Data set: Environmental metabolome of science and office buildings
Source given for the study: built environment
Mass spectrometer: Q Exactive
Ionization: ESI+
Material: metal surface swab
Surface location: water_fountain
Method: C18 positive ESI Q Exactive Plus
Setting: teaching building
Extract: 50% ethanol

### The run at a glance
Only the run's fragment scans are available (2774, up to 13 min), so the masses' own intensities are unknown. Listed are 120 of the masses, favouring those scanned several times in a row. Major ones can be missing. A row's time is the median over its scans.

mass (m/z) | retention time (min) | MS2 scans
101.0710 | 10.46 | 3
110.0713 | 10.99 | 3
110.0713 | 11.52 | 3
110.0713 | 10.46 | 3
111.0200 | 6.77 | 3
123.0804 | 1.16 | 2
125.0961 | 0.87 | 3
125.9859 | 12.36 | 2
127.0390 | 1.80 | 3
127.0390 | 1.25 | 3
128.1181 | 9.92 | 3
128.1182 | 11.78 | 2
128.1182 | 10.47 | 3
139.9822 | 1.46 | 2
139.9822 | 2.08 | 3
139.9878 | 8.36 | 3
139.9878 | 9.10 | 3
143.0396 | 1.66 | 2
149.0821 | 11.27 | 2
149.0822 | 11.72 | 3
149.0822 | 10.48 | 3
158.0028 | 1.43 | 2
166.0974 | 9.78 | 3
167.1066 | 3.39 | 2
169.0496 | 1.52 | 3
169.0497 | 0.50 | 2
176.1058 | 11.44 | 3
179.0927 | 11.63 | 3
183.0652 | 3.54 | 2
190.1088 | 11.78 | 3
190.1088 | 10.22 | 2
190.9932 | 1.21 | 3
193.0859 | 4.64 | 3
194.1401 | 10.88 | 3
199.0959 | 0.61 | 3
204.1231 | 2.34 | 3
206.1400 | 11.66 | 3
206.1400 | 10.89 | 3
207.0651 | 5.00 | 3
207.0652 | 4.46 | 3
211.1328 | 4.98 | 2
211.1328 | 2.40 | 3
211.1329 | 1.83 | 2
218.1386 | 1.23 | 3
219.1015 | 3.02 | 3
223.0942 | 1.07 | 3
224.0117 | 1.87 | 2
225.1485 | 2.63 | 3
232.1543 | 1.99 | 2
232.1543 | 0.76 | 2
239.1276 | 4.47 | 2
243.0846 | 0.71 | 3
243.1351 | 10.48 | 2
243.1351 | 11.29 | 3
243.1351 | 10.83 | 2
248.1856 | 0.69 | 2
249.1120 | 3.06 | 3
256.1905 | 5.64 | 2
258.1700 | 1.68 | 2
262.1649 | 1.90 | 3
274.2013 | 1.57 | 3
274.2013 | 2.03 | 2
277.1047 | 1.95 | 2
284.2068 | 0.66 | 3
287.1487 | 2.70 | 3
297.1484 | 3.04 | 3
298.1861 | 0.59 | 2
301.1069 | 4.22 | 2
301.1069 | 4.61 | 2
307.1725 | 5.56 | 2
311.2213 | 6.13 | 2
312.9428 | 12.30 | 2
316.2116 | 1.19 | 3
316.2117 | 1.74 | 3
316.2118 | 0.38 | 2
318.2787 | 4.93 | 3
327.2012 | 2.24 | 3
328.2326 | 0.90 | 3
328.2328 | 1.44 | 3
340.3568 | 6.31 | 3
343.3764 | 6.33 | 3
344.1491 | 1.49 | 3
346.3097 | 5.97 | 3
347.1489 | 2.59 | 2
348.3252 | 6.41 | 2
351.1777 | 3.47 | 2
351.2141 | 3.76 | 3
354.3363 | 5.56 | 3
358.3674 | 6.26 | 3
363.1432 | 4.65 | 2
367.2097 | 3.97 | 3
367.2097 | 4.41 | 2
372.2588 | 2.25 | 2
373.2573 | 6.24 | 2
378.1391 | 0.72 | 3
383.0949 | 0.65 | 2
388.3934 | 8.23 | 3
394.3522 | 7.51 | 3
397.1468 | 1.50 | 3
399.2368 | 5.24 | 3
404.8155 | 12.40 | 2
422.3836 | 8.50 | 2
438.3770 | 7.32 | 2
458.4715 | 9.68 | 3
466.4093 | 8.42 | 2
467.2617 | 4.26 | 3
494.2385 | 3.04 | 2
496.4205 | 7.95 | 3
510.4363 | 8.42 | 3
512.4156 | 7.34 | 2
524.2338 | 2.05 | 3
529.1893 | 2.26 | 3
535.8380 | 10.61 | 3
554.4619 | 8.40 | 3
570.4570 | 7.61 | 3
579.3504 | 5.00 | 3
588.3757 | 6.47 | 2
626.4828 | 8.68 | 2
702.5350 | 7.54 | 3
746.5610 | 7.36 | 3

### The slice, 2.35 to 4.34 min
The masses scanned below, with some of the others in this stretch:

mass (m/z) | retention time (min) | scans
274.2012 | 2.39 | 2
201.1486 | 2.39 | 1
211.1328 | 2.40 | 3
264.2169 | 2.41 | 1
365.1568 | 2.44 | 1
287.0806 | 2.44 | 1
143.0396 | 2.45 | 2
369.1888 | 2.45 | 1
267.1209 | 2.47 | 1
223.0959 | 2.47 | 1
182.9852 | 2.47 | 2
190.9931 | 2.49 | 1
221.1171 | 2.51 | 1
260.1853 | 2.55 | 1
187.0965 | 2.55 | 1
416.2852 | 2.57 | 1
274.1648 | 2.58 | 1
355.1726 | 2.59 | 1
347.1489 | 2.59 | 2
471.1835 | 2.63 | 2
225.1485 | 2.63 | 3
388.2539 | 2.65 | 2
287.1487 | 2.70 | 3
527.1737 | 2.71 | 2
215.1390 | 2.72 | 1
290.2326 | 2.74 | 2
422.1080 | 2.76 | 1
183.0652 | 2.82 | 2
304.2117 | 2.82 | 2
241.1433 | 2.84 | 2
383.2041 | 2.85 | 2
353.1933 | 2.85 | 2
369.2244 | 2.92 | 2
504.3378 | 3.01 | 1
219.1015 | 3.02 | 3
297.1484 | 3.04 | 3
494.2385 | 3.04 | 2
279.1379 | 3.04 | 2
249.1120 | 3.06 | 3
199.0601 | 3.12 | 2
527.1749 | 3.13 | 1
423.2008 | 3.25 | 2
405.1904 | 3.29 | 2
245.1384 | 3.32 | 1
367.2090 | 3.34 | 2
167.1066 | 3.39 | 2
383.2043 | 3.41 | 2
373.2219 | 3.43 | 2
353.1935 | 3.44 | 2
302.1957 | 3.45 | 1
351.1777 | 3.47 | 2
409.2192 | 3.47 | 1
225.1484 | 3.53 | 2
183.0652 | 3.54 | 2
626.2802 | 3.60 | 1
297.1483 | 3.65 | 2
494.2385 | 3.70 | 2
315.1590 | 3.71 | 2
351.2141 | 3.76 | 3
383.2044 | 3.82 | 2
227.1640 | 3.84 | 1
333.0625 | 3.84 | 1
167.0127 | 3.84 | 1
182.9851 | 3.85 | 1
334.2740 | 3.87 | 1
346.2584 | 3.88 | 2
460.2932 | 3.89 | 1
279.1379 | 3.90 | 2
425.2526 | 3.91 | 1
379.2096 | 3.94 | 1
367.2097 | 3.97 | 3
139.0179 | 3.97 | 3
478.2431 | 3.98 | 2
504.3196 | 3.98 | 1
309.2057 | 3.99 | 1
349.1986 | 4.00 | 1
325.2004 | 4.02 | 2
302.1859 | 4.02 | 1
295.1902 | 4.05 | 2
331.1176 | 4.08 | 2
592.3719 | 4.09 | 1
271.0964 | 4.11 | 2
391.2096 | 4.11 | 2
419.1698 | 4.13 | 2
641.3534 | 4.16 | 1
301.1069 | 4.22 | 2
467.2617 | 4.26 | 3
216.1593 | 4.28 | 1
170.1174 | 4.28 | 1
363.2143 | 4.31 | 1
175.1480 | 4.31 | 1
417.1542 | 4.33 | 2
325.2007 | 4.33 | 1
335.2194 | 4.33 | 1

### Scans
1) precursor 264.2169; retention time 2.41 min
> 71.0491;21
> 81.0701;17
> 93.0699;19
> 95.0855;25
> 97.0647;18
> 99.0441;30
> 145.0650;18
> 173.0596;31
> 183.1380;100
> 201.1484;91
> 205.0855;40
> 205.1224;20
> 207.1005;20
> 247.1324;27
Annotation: C13H30NO4+; most likely C13H26O4 as [M+NH4]+. No structure assigned. Confidence 0.75.
Peak formulas, by exact mass:
201.1484 C11H21O3+
183.1380 C11H19O2+
99.0441 C5H7O2+
97.0647 C6H9O+
95.0855 C7H11+
93.0699 C7H9+
81.0701 C6H9+
71.0491 C4H7O+

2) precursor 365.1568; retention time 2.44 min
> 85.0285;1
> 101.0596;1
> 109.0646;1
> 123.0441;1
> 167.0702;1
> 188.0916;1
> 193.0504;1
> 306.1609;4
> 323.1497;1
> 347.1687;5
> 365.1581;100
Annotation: Best ion formula, uncertain: C17H26NaO7+. This scan alone may not settle the call.

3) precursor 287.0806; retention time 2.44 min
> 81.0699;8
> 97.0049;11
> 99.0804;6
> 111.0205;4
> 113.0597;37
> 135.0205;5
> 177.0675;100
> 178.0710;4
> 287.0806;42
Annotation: Best ion formula, uncertain: C9H21O6P2+. Confidence 0.59.
Peak formulas, by exact mass:
287.0806 C9H21O6P2+ (precursor)
177.0675 C7H14O3P+ (C2H7O3P lost)
135.0205 C4H8O3P+ (C5H13O3P lost)
113.0597 C6H9O2+
111.0205 C2H8O3P+ (C7H13O3P lost)
99.0804 C6H11O+ (C3H10O5P2 lost)
97.0049 CH6O3P+ (C8H15O3P lost)
81.0699 C6H9+
Structure candidates for C9H20O6P2 [M+H]+, most likely first:
CCC1(COP(C)(=O)OC)COP(C)(=O)OC1 0.24
COP1(=O)OC(C)(P(=O)(OC)OC)CC1(C)C 0.03
not listed 0.73

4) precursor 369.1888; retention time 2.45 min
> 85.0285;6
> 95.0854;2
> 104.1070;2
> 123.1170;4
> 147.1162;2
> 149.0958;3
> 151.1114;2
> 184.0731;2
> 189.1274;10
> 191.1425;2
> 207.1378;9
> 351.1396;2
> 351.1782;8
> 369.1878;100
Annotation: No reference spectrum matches. Formula: undetermined. Neutral losses: H2O to 351.1782. Fragments with one fitting formula: 151.1114 C10H15O+, 149.0958 C10H13O+, 147.1162 C11H15+, 123.1170 C9H15+, 104.1070 C5H14NO+, 95.0854 C7H11+, 85.0285 C4H5O2+. Possible markers: 104.1070 (choline).

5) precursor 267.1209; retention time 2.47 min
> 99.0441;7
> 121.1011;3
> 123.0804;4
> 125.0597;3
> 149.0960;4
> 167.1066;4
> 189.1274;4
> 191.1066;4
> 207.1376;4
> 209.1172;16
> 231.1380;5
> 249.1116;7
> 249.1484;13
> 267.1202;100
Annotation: C12H20NaO5+; most likely C12H20O5 as [M+Na]+. No structure assigned. This scan alone may not settle the call. Confidence 0.75.
Peak formulas, by exact mass:
267.1202 C12H20NaO5+ (precursor)
209.1172 C12H17O3+
191.1066 C12H15O2+
167.1066 C10H15O2+ (C2H5NaO3 lost)
149.0960 C10H13O+
125.0597 C7H9O2+ (C5H11NaO3 lost)
123.0804 C8H11O+ (C4H9NaO4 lost)
121.1011 C9H13+ (C3H7NaO5 lost)
99.0441 C5H7O2+ (C7H13NaO3 lost)

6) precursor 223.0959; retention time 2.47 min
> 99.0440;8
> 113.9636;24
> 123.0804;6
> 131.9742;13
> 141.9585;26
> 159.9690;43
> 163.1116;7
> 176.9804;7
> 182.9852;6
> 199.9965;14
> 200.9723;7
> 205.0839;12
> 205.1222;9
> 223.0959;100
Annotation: Best ion formula, uncertain: C12H15O4+. The call may need more than this one scan.

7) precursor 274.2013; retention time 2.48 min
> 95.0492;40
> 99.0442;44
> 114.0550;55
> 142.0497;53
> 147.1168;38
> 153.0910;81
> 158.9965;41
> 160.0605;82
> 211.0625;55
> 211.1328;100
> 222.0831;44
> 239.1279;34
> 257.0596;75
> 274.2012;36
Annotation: Best ion formula, uncertain: C14H28NO4+. Confidence 0.63.
Peak formulas, by exact mass:
274.2012 C14H28NO4+ (precursor)
211.1328 C12H19O3+
160.0605 C6H10NO4+ (C8H18 lost)
147.1168 C11H15+
99.0442 C5H7O2+ (C9H21NO2 lost)
95.0492 C6H7O+

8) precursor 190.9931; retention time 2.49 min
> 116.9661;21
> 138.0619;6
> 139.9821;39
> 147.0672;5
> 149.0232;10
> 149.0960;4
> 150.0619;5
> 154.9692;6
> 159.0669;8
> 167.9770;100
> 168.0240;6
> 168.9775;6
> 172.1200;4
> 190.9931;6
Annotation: Reads as inorganic or metal-containing ion. Confidence 0.80.

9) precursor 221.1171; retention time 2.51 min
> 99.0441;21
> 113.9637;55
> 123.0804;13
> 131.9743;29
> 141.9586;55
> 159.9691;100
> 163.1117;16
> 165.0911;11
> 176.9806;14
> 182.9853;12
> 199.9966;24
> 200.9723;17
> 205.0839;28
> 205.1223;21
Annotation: Best ion formula, uncertain: C13H17O3+. This scan alone may not settle the call. Some main peaks are unassigned, so the spectrum may be mixed.

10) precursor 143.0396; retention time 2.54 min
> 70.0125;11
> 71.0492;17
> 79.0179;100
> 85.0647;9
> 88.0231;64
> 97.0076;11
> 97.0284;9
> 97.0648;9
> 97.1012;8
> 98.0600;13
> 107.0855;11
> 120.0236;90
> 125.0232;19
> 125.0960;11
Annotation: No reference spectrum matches. Formula: undetermined. Fragments with one fitting formula: 98.0600 C5H8NO+, 97.0648 C6H9O+, 71.0492 C4H7O+.

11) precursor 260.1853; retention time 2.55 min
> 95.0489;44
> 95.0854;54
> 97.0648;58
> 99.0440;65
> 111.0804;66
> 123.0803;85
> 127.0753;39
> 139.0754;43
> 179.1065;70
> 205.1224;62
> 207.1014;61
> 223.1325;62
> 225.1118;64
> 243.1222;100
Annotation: Best ion formula, uncertain: C13H26NO4+. Confidence 0.81.
Peak formulas, by exact mass:
179.1065 C11H15O2+
139.0754 C8H11O2+
127.0753 C7H11O2+ (C6H15NO2 lost)
123.0803 C8H11O+
111.0804 C7H11O+ (C6H15NO3 lost)
99.0440 C5H7O2+ (C8H19NO2 lost)
97.0648 C6H9O+ (C7H17NO3 lost)
95.0854 C7H11+ (C6H15NO4 lost)
95.0489 C6H7O+

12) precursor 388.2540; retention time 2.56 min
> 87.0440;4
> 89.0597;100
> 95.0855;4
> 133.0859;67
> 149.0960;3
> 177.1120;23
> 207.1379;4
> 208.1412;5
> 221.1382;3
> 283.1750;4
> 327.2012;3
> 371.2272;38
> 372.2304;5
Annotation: Likely Octaethylene glycol, OCCOCCOCCOCCOCCOCCOCCOCCO (C16H34O9, [M+NH4]+). Confidence 0.90. Likely class: Organooxygen compounds.
Peak formulas, by exact mass:
371.2272 C16H35O9+ (NH3 lost)
207.1379 C13H19O2+
177.1120 C8H17O4+ from *CCOCCOCCOCCO
133.0859 C6H13O3+ from *CCOCCOCCO
95.0855 C7H11+
89.0597 C4H9O2+ from *CCOCCO
Structure candidates for C16H34O9 [M+NH4]+, most likely first:
Octaethylene glycol, OCCOCCOCCOCCOCCOCCOCCOCCO 0.90
not listed 0.10

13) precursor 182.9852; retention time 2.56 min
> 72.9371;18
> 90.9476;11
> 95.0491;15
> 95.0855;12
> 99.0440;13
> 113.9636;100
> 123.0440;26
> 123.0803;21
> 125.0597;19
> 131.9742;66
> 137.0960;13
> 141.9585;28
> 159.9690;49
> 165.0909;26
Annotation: Reads as iron adduct ion (FeC5H7N2O2+). This scan alone may not settle the call. Confidence 0.92.

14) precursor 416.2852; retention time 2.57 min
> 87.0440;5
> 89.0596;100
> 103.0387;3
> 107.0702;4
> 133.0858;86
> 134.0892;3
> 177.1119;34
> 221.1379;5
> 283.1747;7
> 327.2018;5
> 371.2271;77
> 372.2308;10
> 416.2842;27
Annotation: C18H42NO9+; most likely C18H38O9 as [M+NH4]+. No structure assigned. Confidence 0.84. Likely class: Organooxygen compounds.
Peak formulas, by exact mass:
416.2842 C18H42NO9+ (precursor)
371.2271 C16H35O9+ (C2H7N lost)
327.2018 C14H31O8+ (C4H11NO lost)
283.1747 C12H27O7+ (C6H15NO2 lost)
221.1379 C10H21O5+
177.1119 C8H17O4+
133.0858 C6H13O3+
107.0702 C4H11O3+
89.0596 C4H9O2+
87.0440 C4H7O2+
Structure candidates for C18H38O9 [M+NH4]+, most likely first:
3,6,9,12,15,18,21,24-octaoxahexacosan-1-ol, CCOCCOCCOCCOCCOCCOCCOCCOCCO 0.41
not listed 0.59

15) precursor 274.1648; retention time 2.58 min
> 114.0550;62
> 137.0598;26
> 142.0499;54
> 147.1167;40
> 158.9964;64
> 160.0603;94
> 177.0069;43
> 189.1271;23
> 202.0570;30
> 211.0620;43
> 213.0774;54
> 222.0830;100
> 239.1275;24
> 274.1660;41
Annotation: Ion formula C13H24NO5+; adduct and structure open. Confidence 0.93.
Peak formulas, by exact mass:
274.1660 C13H24NO5+ (precursor)
239.1275 C13H19O4+ (H2O + NH3 lost)
160.0603 C6H10NO4+ (C7H14O lost)
147.1167 C11H15+
137.0598 C8H9O2+

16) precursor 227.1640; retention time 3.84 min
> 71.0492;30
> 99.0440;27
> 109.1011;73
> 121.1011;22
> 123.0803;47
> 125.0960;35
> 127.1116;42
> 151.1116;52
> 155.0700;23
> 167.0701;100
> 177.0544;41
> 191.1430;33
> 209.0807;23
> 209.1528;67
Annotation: C13H23O3+; most likely C13H22O3 as [M+H]+. No structure assigned. Confidence 0.91.
Peak formulas, by exact mass:
209.1528 C13H21O2+ (H2O lost)
191.1430 C13H19O+ (2 H2O lost)
155.0700 C8H11O3+ (C5H12 lost)
151.1116 C10H15O+ (C3H8O2 lost)
127.1116 C8H15O+ (C5H8O2 lost)
125.0960 C8H13O+ (C5H10O2 lost)
123.0803 C8H11O+ (C5H12O2 lost)
121.1011 C9H13+ (C4H10O3 lost)
109.1011 C8H13+ (C5H10O3 lost)
99.0440 C5H7O2+ (C8H16O lost)
71.0492 C4H7O+ (C9H16O2 lost)

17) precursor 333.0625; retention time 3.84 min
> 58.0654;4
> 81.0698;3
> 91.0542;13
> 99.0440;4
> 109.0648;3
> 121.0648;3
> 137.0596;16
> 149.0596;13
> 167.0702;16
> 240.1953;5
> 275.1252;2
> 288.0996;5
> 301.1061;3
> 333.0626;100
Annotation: Likely Sulfadimethoxine, COc1cc(NS(=O)(=O)c2ccc(N)cc2)nc(OC)n1 (C12H14N4O4S, [M+Na]+). Confidence 0.74. Likely class: Benzene and substituted derivatives. Another ion of the same compound would help confirm this.
Peak formulas, by exact mass:
333.0626 C12H14N4NaO4S+ (precursor)
167.0702 C9H11O3+ (C3H3N4NaOS lost)
149.0596 C9H9O2+ (C3H5N4NaO2S lost)
137.0596 C8H9O2+ (C4H5N4NaO2S lost)
121.0648 C8H9O+
109.0648 C7H9O+
99.0440 C5H7O2+
91.0542 C7H7+
81.0698 C6H9+
58.0654 C3H8N+

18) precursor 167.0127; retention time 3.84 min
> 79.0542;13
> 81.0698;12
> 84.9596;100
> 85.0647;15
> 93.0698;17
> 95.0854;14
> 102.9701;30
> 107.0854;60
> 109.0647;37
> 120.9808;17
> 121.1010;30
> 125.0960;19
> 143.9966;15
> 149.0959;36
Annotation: Reads as calcium adduct ion (CaC5H7N2O2+). Confidence 0.54.

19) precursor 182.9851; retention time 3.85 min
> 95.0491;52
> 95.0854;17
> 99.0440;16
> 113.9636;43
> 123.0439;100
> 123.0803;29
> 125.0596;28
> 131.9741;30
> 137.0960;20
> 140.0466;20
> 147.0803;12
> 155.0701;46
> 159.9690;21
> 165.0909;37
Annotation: Reads as iron adduct ion (FeC5H7N2O2+). This scan alone may not settle the call. Confidence 0.92.

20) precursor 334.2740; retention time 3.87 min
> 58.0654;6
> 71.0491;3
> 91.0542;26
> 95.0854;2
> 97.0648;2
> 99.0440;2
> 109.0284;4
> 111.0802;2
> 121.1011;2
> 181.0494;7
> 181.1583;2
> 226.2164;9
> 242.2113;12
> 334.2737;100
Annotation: C21H36NO2+; most likely C21H36NO2 as [M]+. No structure assigned. Confidence 0.73.
Peak formulas, by exact mass:
334.2737 C21H36NO2+ (precursor)
242.2113 C14H28NO2+ (C7H8 lost)
226.2164 C14H28NO+ (C7H8O lost)
181.1583 C12H21O+ (C9H15NO lost)
121.1011 C9H13+
111.0802 C7H11O+
109.0284 C6H5O2+
99.0440 C5H7O2+
97.0648 C6H9O+
95.0854 C7H11+
91.0542 C7H7+
71.0491 C4H7O+
58.0654 C3H8N+

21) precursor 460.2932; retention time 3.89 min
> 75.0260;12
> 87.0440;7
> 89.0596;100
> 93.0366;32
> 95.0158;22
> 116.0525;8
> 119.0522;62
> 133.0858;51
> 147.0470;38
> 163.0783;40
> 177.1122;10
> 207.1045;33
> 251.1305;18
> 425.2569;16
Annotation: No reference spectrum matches. Formula: undetermined. Neutral losses: H2O + NH3 to 425.2569. Fragments with one fitting formula: 133.0858 C6H13O3+, 89.0596 C4H9O2+, 87.0440 C4H7O2+. Possible markers: 133.0858 (polyethylene glycol unit), 89.0596 (polyethylene glycol unit).

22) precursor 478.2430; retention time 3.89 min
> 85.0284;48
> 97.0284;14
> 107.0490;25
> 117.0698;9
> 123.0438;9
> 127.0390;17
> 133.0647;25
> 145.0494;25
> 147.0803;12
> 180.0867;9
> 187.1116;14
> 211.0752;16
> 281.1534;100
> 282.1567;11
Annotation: [M+NH4]+ of C25H32O8; a weak lead is Aceroside I, OCC1OC(Oc2ccc3cc2Oc2ccc(cc2)CCC(O)CCCC3)C(O)C(O)C1O or something close to it. Confidence 0.52.
Peak formulas, by exact mass:
281.1534 C19H21O2+ (C6H15NO6 lost)
211.0752 C14H11O2+
187.1116 C13H15O+
180.0867 C6H14NO5+
147.0803 C10H11O+
145.0494 C6H9O4+
133.0647 C9H9O+
127.0390 C6H7O3+
123.0438 C7H7O2+
117.0698 C9H9+
107.0490 C7H7O+
97.0284 C5H5O2+
85.0284 C4H5O2+
Structure candidates for C25H32O8 [M+NH4]+, most likely first:
Aceroside I, OCC1OC(Oc2ccc3cc2Oc2ccc(cc2)CCC(O)CCCC3)C(O)C(O)C1O 0.20
Aceroside B1, OCC1OC(Oc2ccc3cc2Oc2ccc(cc2)CCCCC(O)CC3)C(O)C(O)C1O 0.10
OCC1OC(Oc2cc3ccc2Oc2ccc(cc2)CCC(O)CCCC3)C(O)C(O)C1O 0.03
not listed 0.67

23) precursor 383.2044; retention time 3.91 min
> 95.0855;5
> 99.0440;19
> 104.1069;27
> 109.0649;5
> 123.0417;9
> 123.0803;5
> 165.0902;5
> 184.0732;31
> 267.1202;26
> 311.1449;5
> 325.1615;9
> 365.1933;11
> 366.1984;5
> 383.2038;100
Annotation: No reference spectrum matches. Formula: undetermined. Neutral losses: H2O to 365.1933. Fragments with one fitting formula: 123.0803 C8H11O+, 109.0649 C7H9O+, 104.1069 C5H14NO+, 99.0440 C5H7O2+, 95.0855 C7H11+. Possible markers: 104.1069 (choline).

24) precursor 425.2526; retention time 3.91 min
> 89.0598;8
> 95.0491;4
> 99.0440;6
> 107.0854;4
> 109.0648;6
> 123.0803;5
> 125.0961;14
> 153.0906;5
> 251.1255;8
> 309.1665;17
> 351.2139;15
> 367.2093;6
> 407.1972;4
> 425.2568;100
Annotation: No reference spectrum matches. Formula: undetermined. Fragments with one fitting formula: 125.0961 C8H13O+, 123.0803 C8H11O+, 109.0648 C7H9O+, 107.0854 C8H11+, 99.0440 C5H7O2+, 95.0491 C6H7O+, 89.0598 C4H9O2+. Possible markers: 89.0598 (polyethylene glycol unit).

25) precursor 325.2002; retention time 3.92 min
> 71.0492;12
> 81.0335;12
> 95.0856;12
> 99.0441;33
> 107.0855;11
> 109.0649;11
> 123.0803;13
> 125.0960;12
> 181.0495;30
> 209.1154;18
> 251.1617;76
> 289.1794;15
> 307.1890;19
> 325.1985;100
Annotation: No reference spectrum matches. Formula: undetermined. Neutral losses: H2O to 307.1890, 2 H2O to 289.1794. Fragments with one fitting formula: 125.0960 C8H13O+, 123.0803 C8H11O+, 109.0649 C7H9O+, 107.0855 C8H11+, 99.0441 C5H7O2+, 95.0856 C7H11+, 81.0335 C5H5O+, 71.0492 C4H7O+.

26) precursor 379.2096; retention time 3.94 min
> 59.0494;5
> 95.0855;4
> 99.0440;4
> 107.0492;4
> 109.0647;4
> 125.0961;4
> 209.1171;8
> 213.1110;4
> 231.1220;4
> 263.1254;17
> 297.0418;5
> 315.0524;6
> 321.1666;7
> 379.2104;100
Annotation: Best ion formula, uncertain: C19H32NaO6+. Another ion of the same compound would help confirm this. Confidence 0.67.
Peak formulas, by exact mass:
379.2104 C19H32NaO6+ (precursor)
321.1666 C16H26NaO5+ (C3H6O lost)
263.1254 C13H20NaO4+ (C6H12O2 lost)
231.1220 C11H19O5+ (C8H13NaO lost)
209.1171 C12H17O3+ (C7H15NaO3 lost)
125.0961 C8H13O+
109.0647 C7H9O+
107.0492 C7H7O+
99.0440 C5H7O2+
95.0855 C7H11+
59.0494 C3H7O+

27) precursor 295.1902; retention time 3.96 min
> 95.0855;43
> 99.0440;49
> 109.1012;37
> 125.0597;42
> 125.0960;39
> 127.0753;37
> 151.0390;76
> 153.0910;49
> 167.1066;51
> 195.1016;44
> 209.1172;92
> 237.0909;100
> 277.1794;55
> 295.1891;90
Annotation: C17H27O4+; most likely C17H26O4 as [M+H]+. No structure assigned. Confidence 0.81.
Peak formulas, by exact mass:
295.1891 C17H27O4+ (precursor)
277.1794 C17H25O3+ (H2O lost)
209.1172 C12H17O3+ (C5H10O lost)
195.1016 C11H15O3+ (C6H12O lost)
167.1066 C10H15O2+ (C7H12O2 lost)
153.0910 C9H13O2+ (C8H14O2 lost)
151.0390 C8H7O3+ (C9H20O lost)
127.0753 C7H11O2+ (C10H16O2 lost)
125.0960 C8H13O+ (C9H14O3 lost)
125.0597 C7H9O2+ (C10H18O2 lost)
109.1012 C8H13+ (C9H14O4 lost)
99.0440 C5H7O2+ (C12H20O2 lost)
95.0855 C7H11+

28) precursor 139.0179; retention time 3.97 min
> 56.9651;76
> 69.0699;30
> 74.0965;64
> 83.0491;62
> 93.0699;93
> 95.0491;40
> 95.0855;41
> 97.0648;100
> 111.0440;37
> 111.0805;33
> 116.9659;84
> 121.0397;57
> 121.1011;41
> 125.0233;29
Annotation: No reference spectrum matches. Formula: undetermined.

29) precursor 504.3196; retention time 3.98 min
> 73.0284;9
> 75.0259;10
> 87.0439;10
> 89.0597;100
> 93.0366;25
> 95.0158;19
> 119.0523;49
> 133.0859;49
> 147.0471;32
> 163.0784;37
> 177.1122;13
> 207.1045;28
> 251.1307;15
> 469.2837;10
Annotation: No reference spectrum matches. Formula: undetermined. Fragments with one fitting formula: 133.0859 C6H13O3+, 89.0597 C4H9O2+, 87.0439 C4H7O2+, 73.0284 C3H5O2+. Possible markers: 133.0859 (polyethylene glycol unit), 89.0597 (polyethylene glycol unit).

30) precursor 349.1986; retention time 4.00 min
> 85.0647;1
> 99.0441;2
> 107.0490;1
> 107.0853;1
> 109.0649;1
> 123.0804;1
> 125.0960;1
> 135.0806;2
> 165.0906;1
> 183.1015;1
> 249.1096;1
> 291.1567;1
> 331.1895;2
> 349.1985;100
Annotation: Best ion formula, uncertain: C18H30NaO5+. This scan alone may not settle the call. Confidence 0.80.
Peak formulas, by exact mass:
349.1985 C18H30NaO5+ (precursor)
291.1567 C15H24NaO4+ (C3H6O lost)
249.1096 C12H18NaO4+ (C6H12O lost)
183.1015 C10H15O3+ (C8H15NaO2 lost)
165.0906 C10H13O2+ (C8H17NaO3 lost)
135.0806 C9H11O+
125.0960 C8H13O+
123.0804 C8H11O+
109.0649 C7H9O+
107.0853 C8H11+
107.0490 C7H7O+
99.0441 C5H7O2+
85.0647 C5H9O+

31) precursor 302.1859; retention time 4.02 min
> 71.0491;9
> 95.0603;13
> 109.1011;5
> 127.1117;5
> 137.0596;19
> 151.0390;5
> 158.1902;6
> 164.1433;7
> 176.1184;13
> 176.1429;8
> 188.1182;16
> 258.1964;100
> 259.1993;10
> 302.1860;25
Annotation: Formula only (level 4): C17H23N3O2, [M+H]+.
Peak formulas, by exact mass:
302.1860 C17H24N3O2+ (precursor)
258.1964 C16H24N3+ (CO2 lost)
188.1182 C11H14N3+ (C6H10O2 lost)
176.1429 C12H18N+ (C5H6N2O2 lost)
176.1184 C10H14N3+ (C7H10O2 lost)
164.1433 C11H18N+ (C6H6N2O2 lost)
137.0596 C8H9O2+ (C9H15N3 lost)
127.1117 C8H15O+ (C9H9N3O lost)
109.1011 C8H13+ (C9H11N3O2 lost)
95.0603 C5H7N2+
71.0491 C4H7O+

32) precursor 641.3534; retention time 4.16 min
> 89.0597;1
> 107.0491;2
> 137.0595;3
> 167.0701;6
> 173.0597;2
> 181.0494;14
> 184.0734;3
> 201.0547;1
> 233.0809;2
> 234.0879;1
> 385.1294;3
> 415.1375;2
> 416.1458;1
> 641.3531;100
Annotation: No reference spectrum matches. Formula: undetermined. Fragments with one fitting formula: 107.0491 C7H7O+, 89.0597 C4H9O2+.

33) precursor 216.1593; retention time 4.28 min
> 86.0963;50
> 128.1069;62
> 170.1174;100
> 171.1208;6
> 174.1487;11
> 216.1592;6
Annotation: Best structure, with high confidence: Ethyl 3-(N-butylacetamido)propionate, CCCCN(CCC(=O)OCC)C(C)=O (C11H21NO3, [M+H]+). Confidence 0.96.
Peak formulas, by exact mass:
216.1592 C11H22NO3+ (precursor)
174.1487 C9H20NO2+ (C2H2O lost)
170.1174 C9H16NO2+ (C2H6O lost)
128.1069 C7H14NO+ from *CN(CCCC)C(C)=O
86.0963 C5H12N+ (C6H10O3 lost)
Structure candidates for C11H21NO3 [M+H]+, most likely first:
Ethyl 3-(N-butylacetamido)propionate, CCCCN(CCC(=O)OCC)C(C)=O 0.96
not listed 0.04

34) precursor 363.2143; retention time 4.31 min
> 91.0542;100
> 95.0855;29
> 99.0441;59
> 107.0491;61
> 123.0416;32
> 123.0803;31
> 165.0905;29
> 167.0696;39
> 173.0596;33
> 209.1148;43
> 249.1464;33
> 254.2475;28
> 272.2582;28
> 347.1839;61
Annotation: Best ion formula, uncertain: C19H32NaO5+. Another ion of the same compound would help confirm this. Confidence 0.61.
Peak formulas, by exact mass:
347.1839 C18H28NaO5+ (CH4 lost)
249.1464 C13H22NaO3+ (C6H10O2 lost)
209.1148 C10H18NaO3+ (C9H14O2 lost)
173.0596 C11H9O2+
167.0696 C9H11O3+ (C10H21NaO2 lost)
165.0905 C10H13O2+ (C9H19NaO3 lost)
123.0803 C8H11O+
123.0416 C5H8NaO2+
107.0491 C7H7O+
99.0441 C5H7O2+
95.0855 C7H11+
91.0542 C7H7+

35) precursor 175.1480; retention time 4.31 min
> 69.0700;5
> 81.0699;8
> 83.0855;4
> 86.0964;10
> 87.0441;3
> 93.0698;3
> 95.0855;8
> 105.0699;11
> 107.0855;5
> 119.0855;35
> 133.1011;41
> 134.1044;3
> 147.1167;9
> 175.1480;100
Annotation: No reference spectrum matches. Formula: undetermined. Neutral losses: C2H4 to 147.1167, C3H6 to 133.1011, C4H8 to 119.0855, C5H8 to 107.0855. Fragments with one fitting formula: 147.1167 C11H15+, 133.1011 C10H13+, 119.0855 C9H11+, 107.0855 C8H11+, 105.0699 C8H9+, 95.0855 C7H11+, 93.0698 C7H9+, 83.0855 C6H11+, 81.0699 C6H9+, 69.0700 C5H9+.

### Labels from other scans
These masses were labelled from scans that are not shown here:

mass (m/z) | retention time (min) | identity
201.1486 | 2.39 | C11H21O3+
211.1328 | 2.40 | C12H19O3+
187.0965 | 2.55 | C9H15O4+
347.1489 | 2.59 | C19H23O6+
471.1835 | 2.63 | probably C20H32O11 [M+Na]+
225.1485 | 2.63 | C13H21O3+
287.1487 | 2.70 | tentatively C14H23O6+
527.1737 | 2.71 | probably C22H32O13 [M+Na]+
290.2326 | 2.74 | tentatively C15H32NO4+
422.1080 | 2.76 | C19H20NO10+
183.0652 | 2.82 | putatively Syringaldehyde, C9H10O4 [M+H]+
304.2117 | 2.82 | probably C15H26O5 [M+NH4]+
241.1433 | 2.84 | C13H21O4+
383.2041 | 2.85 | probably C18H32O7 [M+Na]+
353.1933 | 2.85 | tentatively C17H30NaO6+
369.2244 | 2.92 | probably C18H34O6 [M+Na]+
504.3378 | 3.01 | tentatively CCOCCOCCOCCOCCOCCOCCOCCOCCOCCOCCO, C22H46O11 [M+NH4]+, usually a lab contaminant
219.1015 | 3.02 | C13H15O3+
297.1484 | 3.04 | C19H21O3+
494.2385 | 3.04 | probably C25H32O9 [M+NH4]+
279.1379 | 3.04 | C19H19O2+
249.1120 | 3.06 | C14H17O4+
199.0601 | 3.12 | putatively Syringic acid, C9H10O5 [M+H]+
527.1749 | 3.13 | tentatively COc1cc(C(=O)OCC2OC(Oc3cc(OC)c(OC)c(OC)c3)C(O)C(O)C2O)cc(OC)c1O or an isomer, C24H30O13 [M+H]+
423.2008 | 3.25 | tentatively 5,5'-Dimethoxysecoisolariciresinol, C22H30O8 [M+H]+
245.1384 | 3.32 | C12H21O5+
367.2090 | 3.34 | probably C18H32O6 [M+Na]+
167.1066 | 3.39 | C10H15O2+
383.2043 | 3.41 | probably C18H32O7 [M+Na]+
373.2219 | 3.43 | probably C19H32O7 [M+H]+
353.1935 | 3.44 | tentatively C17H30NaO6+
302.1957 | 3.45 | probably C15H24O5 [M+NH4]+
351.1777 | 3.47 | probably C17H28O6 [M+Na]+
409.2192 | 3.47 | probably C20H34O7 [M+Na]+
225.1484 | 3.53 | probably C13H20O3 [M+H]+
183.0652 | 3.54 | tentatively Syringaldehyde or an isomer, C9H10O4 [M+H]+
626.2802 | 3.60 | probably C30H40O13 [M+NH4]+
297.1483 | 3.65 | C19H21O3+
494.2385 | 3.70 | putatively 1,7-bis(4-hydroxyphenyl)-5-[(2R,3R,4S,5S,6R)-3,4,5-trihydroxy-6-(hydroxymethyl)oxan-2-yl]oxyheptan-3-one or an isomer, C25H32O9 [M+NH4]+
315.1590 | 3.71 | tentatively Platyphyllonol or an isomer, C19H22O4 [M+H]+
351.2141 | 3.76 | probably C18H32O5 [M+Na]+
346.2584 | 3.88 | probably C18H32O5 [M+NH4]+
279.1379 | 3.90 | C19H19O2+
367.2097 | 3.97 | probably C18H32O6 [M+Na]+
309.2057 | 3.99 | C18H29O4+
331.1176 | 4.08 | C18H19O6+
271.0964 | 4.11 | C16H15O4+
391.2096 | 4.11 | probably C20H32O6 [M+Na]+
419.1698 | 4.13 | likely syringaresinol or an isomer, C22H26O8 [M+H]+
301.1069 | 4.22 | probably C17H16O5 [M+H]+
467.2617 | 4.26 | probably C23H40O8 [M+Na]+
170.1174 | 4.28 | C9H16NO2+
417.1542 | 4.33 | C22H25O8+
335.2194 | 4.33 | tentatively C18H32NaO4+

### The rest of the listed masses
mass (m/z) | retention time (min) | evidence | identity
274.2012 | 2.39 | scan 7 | tentatively C14H28NO4+
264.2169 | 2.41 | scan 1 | probably C13H26O4 [M+NH4]+
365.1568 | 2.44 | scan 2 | tentatively C17H26NaO7+
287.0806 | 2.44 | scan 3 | tentatively C9H21O6P2+
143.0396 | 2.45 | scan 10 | unknown
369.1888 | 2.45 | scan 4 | unknown
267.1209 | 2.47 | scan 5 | probably C12H20O5 [M+Na]+
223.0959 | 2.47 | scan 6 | tentatively C12H15O4+
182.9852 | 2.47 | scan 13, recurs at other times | probably an iron adduct ion (perhaps background, or a peak's tail)
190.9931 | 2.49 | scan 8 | probably an inorganic or metal-containing ion
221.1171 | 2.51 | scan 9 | tentatively C13H17O3+ (the spectrum may be mixed)
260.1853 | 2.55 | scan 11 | tentatively C13H26NO4+
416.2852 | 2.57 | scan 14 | probably C18H38O9 [M+NH4]+, in a PEG-type series, so probably a contaminant
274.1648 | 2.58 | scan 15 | C13H24NO5+
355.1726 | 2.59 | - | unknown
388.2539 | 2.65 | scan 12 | likely Octaethylene glycol, C16H34O9 [M+NH4]+, usually a lab contaminant
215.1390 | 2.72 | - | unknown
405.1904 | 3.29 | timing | probably [M+H-H2O]+ of the molecule that gives 423.2008 (tentatively 5,5'-Dimethoxysecoisolariciresinol)
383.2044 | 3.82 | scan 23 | unknown
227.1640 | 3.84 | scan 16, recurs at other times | probably C13H22O3 [M+H]+ (perhaps background, or a peak's tail)
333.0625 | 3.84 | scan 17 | likely Sulfadimethoxine, C12H14N4O4S [M+Na]+, often an added standard
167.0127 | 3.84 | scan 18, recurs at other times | probably a calcium adduct ion (perhaps background, or a peak's tail)
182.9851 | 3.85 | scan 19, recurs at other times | probably an iron adduct ion (perhaps background, or a peak's tail)
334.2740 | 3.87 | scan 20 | probably C21H36NO2 [M]+
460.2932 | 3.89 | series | probably a PEG-type polymer or detergent, one of a series with steps of C2H4O
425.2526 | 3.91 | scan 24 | unknown
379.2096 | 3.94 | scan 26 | tentatively C19H32NaO6+
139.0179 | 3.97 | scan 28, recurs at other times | unknown (perhaps background, or a peak's tail)
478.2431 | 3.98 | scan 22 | tentatively Aceroside I or an isomer, C25H32O8 [M+NH4]+
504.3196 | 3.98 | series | probably a PEG-type polymer or detergent, one of a series with steps of C2H4O
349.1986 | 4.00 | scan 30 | tentatively C18H30NaO5+
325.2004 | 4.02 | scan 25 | unknown
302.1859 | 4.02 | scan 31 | probably C17H23N3O2 [M+H]+
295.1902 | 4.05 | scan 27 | probably C17H26O4 [M+H]+
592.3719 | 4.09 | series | probably a PEG-type polymer or detergent, one of a series with steps of C2H4O
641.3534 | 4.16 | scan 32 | unknown
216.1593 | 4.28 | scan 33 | Ethyl 3-(N-butylacetamido)propionate, C11H21NO3 [M+H]+
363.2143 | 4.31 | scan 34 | tentatively C19H32NaO5+
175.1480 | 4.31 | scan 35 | unknown
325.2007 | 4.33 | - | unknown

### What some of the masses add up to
- At 3.25 min, 2 masses probably come from one molecule, tentatively 5,5'-Dimethoxysecoisolariciresinol (C22H30O8): 423.2008 [M+H]+ and 405.1904 [M+H-H2O]+.